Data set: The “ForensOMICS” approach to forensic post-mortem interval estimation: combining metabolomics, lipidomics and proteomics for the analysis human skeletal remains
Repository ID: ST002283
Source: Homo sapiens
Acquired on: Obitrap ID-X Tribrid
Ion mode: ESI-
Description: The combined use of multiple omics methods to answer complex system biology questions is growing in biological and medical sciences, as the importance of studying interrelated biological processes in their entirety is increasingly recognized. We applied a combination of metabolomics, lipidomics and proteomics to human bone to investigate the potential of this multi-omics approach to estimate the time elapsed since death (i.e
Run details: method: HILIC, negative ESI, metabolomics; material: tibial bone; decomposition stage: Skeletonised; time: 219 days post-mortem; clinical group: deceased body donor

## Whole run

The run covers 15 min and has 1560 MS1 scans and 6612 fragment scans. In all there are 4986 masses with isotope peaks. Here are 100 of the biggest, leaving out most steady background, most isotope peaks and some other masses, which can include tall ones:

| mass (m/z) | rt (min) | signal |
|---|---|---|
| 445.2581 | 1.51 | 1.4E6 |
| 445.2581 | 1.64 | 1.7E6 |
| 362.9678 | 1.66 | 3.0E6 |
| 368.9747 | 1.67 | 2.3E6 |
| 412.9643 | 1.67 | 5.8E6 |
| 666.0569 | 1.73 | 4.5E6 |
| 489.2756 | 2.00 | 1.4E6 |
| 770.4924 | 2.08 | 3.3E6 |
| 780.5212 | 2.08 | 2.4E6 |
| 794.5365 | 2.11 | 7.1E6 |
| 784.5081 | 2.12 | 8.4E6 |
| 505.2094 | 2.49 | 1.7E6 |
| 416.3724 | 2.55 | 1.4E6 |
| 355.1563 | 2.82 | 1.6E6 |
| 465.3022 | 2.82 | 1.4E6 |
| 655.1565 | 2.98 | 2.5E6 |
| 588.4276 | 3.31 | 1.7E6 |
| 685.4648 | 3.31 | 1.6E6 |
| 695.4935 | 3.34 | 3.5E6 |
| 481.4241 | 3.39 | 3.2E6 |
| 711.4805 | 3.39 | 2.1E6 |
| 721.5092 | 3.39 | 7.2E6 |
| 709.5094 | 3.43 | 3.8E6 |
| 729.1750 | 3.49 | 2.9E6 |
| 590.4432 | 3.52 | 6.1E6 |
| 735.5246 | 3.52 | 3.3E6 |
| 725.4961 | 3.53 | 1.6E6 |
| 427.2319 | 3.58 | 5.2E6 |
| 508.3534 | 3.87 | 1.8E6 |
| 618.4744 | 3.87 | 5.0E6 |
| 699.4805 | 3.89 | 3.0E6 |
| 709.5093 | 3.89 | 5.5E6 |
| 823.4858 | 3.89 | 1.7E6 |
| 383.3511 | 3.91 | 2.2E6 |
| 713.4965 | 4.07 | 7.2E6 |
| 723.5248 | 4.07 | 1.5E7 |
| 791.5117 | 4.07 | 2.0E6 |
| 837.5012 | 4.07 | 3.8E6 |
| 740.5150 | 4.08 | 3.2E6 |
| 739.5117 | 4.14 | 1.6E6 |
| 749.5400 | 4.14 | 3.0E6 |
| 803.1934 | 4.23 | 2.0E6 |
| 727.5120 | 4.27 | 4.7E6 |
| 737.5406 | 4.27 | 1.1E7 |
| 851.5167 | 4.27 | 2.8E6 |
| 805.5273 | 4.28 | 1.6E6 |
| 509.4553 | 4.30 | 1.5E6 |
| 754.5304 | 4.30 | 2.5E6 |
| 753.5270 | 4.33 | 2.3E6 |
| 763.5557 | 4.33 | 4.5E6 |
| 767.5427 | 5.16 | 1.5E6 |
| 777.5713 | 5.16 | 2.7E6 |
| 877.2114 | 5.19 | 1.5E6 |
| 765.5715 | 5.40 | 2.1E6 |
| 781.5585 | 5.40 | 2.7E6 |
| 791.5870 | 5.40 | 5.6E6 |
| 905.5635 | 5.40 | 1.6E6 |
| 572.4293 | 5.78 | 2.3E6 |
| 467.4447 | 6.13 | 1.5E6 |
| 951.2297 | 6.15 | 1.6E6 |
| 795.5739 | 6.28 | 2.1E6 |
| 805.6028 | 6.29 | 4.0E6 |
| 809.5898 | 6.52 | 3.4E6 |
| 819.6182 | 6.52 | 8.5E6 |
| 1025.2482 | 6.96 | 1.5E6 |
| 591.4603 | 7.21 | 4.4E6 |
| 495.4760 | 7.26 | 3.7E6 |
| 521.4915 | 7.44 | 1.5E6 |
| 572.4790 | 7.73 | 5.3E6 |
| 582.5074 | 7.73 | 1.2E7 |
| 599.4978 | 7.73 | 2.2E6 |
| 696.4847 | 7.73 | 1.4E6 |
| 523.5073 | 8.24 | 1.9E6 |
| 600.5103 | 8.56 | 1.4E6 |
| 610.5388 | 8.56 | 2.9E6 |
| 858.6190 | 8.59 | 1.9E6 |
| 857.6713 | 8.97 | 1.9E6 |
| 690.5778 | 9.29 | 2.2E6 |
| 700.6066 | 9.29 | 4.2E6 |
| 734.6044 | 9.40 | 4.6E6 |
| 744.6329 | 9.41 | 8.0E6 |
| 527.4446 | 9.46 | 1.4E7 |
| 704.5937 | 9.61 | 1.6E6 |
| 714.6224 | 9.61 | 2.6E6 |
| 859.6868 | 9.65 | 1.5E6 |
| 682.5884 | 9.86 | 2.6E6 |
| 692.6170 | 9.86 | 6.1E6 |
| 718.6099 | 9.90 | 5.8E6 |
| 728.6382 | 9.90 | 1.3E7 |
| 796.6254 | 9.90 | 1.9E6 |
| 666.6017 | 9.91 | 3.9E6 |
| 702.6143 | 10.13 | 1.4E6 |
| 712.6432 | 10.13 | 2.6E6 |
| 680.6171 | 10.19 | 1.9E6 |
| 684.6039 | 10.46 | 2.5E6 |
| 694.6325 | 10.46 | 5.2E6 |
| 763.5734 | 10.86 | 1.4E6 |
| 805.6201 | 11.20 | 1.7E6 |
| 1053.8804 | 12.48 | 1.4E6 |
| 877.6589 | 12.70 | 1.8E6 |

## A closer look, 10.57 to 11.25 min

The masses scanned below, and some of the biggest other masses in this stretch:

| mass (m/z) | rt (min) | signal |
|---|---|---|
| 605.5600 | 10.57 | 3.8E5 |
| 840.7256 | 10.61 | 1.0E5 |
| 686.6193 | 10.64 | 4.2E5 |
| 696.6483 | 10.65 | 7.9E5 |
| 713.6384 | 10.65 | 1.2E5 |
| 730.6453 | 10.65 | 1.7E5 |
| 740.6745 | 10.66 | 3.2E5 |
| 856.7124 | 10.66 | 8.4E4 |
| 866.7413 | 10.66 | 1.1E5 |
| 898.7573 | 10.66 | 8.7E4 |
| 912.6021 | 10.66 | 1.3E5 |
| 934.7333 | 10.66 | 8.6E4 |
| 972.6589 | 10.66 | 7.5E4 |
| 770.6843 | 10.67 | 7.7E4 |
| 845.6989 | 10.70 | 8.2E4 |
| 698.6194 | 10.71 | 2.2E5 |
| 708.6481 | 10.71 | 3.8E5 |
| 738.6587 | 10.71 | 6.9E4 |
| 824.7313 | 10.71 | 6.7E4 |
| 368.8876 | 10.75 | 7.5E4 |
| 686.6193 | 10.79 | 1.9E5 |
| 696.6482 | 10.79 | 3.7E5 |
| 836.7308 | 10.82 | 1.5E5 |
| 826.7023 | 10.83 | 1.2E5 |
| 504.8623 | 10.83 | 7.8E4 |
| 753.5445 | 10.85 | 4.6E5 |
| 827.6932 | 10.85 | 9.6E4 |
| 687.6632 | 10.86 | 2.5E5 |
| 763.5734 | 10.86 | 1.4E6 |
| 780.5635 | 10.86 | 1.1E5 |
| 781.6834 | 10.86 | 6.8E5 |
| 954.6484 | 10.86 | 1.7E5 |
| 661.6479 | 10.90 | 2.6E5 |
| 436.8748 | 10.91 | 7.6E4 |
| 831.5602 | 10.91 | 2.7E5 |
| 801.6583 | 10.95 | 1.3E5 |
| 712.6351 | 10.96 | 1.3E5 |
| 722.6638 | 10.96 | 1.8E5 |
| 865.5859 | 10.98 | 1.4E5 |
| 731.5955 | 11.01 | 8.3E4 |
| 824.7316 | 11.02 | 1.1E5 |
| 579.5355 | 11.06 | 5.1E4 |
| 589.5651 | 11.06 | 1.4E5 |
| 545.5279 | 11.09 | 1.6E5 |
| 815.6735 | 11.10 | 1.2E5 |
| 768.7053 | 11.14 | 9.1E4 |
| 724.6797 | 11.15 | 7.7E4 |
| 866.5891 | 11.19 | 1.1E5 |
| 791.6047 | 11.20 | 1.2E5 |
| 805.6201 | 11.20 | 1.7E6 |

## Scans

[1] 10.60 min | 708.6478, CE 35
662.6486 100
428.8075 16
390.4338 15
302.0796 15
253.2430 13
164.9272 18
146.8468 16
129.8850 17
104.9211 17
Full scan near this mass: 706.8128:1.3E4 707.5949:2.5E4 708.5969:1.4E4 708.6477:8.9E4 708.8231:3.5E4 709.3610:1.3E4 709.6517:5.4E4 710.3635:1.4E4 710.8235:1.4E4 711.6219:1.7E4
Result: A weak lead: Cer 43:1;O2, C43H85NO3, [M+HCOO]-.

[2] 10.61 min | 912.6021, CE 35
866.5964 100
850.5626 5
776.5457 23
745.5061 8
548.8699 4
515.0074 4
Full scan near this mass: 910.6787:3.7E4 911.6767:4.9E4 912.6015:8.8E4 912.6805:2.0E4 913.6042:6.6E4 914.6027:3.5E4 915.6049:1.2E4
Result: Ion formula probably C49H87NO12P-. Another ion of the same compound would help confirm this.

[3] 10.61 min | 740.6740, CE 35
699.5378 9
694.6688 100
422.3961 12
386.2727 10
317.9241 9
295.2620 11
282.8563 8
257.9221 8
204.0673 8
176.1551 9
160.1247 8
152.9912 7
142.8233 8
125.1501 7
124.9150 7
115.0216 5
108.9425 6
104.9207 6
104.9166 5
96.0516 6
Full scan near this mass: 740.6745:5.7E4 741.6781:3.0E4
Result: Ion formula probably C45H90NO6-. Estimated probability 0.75. Likely class: Sphingolipids.
Assigned peaks: m/z 694.6688 C44H88NO4- (CH2O2 lost) | m/z 422.3961 C27H52NO2- | m/z 295.2620 C19H35O2-

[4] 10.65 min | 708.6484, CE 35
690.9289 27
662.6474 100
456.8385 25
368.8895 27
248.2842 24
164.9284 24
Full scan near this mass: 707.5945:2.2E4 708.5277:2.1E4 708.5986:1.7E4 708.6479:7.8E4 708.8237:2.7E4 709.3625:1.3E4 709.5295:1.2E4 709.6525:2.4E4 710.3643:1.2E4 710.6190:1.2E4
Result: A weak lead: Cer 43:1;O2, C43H85NO3, [M+HCOO]-.

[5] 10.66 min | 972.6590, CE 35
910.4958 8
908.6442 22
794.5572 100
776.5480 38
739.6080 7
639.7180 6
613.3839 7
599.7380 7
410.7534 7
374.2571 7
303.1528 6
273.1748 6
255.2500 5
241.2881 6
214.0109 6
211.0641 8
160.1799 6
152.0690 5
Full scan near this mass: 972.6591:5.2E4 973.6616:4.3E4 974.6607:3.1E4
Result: Losses from the precursor: CH2O2 + H2O to 908.6442.

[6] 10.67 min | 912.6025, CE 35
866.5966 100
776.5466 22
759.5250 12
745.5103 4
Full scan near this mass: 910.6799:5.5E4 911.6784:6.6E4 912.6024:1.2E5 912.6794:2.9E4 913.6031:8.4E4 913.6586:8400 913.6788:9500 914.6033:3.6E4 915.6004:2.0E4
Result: Ion formula probably C49H87NO12P-. Another ion of the same compound would help confirm this.

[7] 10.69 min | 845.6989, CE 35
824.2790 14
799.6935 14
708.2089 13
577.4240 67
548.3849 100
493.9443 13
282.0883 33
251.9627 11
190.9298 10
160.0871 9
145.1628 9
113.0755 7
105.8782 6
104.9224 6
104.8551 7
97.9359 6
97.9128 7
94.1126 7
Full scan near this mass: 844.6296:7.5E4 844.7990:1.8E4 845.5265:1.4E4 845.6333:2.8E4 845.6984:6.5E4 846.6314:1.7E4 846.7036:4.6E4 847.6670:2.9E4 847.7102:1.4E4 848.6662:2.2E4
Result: Ion formula probably C52H94NO7-. The selected precursor is its M+1 isotope peak.

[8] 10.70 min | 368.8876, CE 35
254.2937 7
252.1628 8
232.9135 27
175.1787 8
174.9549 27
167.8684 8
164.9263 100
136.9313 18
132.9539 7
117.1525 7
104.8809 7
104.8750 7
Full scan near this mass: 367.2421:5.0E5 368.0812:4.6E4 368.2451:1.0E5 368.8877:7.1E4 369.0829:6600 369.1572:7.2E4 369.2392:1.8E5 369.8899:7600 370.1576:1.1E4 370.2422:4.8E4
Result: Reads as inorganic or metal-containing ion. Estimated probability 0.80. The spectrum may be mixed.

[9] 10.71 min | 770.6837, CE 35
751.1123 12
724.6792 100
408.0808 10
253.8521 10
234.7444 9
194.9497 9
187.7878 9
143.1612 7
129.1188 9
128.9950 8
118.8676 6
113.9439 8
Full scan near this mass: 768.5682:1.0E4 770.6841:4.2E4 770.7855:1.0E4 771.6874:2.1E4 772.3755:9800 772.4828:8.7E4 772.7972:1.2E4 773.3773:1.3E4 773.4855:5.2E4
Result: Ion formula C46H92NO7-; adduct and structure open. Estimated probability 0.90. Likely class: Sphingolipids. A better scan would help confirm this.
Assigned peaks: m/z 724.6792 C45H90NO5- (CH2O2 lost)

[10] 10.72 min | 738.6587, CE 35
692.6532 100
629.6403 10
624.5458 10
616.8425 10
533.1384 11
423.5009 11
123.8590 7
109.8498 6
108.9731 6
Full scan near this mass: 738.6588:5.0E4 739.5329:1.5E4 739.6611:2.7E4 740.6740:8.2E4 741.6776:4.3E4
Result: Ion formula probably C45H88NO6-. Estimated probability 0.75.
Assigned peaks: m/z 692.6532 C44H86NO4- (CH2O2 lost)

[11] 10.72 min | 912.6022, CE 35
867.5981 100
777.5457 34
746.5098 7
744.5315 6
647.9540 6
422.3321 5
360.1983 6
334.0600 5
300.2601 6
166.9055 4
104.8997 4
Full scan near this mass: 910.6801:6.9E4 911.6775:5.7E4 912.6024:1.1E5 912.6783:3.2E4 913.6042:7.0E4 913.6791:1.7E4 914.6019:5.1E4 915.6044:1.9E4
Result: Ion formula probably C49H87NO12P-. Another ion of the same compound would help confirm this. Estimated probability 0.76.

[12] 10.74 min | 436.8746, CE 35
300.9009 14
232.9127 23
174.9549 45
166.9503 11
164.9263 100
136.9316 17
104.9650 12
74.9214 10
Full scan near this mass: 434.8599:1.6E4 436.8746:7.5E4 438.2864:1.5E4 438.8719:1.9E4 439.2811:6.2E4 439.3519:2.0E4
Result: Reads as inorganic or metal-containing ion. Estimated probability 0.80.

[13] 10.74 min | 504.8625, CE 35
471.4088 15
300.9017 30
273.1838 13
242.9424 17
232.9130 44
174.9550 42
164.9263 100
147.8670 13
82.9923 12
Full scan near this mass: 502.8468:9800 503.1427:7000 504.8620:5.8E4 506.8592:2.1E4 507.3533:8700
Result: Reads as inorganic or metal-containing ion. Estimated probability 0.80.

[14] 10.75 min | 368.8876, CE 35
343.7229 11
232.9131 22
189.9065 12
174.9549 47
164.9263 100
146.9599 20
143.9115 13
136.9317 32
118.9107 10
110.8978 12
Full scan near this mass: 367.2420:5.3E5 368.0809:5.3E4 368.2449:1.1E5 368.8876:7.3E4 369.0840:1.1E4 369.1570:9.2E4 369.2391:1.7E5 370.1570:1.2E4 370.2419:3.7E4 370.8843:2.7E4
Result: Reads as inorganic or metal-containing ion. Estimated probability 0.80. The spectrum may be mixed.

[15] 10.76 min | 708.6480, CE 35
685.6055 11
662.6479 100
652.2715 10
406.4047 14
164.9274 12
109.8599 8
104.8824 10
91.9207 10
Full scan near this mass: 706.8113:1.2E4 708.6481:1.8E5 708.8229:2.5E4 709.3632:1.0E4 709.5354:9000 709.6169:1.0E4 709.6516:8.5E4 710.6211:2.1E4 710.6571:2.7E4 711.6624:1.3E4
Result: Likely the lipid Cer 43:1;O2 (C43H85NO3, [M+HCOO]-). Estimated probability 0.75.
Assigned peaks: m/z 662.6479 C43H84NO3- (CH2O2 lost) | m/z 406.4047 C27H52NO-

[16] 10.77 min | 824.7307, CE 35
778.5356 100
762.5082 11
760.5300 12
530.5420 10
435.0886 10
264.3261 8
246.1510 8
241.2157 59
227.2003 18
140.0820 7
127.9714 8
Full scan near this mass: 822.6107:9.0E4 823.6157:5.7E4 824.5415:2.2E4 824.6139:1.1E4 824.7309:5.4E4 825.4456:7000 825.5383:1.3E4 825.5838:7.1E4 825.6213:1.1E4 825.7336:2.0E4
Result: Ion formula C50H98NO7-; adduct and structure open. Some main peaks are unassigned, so the spectrum may be mixed.

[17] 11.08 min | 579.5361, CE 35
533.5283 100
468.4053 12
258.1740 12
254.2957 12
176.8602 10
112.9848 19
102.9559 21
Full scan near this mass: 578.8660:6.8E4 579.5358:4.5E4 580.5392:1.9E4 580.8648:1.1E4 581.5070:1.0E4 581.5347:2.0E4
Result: Ion formula probably C37H71O4-. Estimated probability 0.76.
Assigned peaks: m/z 533.5283 C36H69O2- (CH2O2 lost)

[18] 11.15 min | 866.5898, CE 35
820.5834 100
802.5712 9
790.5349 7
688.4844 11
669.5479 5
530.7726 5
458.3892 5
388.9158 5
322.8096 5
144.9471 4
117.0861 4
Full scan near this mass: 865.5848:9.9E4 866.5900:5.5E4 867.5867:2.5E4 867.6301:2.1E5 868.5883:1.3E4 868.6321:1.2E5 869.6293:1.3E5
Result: Ion formula probably C48H85NO10P-. A better scan would help confirm this. Estimated probability 0.76.
Assigned peaks: m/z 820.5834 C47H83NO8P- (CH2O2 lost) | m/z 802.5712 C47H81NO7P- (CH2O2 + H2O lost) | m/z 790.5349 C45H77NO8P- (C3H8O2 lost) | m/z 688.4844 C37H71NO8P- (C11H14O2 lost)

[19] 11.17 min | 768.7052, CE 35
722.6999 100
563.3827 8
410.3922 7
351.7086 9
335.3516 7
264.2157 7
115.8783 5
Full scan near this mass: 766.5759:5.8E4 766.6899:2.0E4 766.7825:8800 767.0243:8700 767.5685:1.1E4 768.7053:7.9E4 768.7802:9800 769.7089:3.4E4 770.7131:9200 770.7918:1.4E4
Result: Ion formula probably C47H94NO6-. Estimated probability 0.75. Likely class: Sphingolipids.
Assigned peaks: m/z 722.6999 C46H92NO4- (CH2O2 lost) | m/z 264.2157 C13H30NO4-

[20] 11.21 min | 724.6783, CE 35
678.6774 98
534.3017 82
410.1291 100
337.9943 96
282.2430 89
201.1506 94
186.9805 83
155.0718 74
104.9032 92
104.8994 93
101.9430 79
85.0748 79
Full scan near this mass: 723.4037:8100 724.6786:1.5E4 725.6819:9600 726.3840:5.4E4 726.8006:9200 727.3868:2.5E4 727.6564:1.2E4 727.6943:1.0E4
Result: Ion formula probably C45H90NO5-. A better scan would help confirm this. Some main peaks are unassigned, so the spectrum may be mixed.

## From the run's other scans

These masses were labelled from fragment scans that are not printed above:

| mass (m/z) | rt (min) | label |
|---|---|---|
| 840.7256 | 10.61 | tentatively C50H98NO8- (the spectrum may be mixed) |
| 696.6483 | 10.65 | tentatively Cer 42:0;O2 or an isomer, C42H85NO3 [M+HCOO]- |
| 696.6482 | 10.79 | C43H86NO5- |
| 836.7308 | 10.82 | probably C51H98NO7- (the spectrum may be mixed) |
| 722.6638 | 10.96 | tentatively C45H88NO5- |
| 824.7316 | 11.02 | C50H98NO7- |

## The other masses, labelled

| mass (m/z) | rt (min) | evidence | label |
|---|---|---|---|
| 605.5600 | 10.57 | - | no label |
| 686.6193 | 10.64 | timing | probably [M+Cl]- of the molecule that gives 696.6483 (tentatively Cer 42:0;O2 or an isomer) |
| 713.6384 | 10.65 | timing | probably [M+NO3]- of the molecule that gives 696.6483 (tentatively Cer 42:0;O2 or an isomer) |
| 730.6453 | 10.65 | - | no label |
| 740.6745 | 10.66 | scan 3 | tentatively C45H90NO6- |
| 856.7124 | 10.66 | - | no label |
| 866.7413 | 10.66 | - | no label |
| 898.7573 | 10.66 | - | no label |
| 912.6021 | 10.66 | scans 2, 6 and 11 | tentatively C49H87NO12P- |
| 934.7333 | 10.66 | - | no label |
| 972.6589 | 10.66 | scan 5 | no label |
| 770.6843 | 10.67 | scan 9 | probably C46H92NO7- |
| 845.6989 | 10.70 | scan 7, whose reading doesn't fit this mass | no label |
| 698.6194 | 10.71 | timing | probably [M+Cl]- of the molecule that gives 708.6481 (likely Cer 43:1;O2) |
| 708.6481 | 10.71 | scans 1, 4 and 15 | likely Cer 43:1;O2, C43H85NO3 [M+HCOO]- |
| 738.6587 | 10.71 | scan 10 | tentatively C45H88NO6- |
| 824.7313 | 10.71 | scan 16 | probably C50H98NO7- (the spectrum may be mixed) |
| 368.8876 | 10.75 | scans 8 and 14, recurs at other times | probably an inorganic or metal-containing ion (perhaps background, or a peak's tail) |
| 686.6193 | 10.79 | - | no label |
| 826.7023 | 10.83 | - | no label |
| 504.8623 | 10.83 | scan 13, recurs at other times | probably an inorganic or metal-containing ion (perhaps background, or a peak's tail) |
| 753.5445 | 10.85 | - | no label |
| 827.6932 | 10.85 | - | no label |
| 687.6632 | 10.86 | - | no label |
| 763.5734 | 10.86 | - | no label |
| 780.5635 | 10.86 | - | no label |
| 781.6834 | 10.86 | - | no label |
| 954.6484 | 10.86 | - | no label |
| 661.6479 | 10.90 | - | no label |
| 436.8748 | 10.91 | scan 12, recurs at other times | probably an inorganic or metal-containing ion (perhaps background, or a peak's tail) |
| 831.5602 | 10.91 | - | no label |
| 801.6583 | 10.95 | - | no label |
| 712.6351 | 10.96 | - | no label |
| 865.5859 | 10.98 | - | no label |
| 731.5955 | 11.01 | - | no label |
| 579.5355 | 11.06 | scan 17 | tentatively C37H71O4- |
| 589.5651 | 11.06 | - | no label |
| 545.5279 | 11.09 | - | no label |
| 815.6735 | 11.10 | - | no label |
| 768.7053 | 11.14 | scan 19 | tentatively C47H94NO6- |
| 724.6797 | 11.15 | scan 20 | tentatively C45H90NO5- (the spectrum may be mixed) |
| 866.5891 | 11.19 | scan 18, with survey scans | probably an isotope peak of 865.5859, and not the ion that its scan alone suggests |
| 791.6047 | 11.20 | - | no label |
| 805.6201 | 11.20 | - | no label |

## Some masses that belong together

- At 10.65 min, 3 masses probably come from one molecule, tentatively Cer 42:0;O2 or an isomer (C42H85NO3): 696.6483 [M+HCOO]-, 686.6193 [M+Cl]- and 713.6384 [M+NO3]-.
- At 10.71 min, 2 masses probably come from one molecule, likely Cer 43:1;O2 (C43H85NO3): 708.6481 [M+HCOO]- and 698.6194 [M+Cl]-.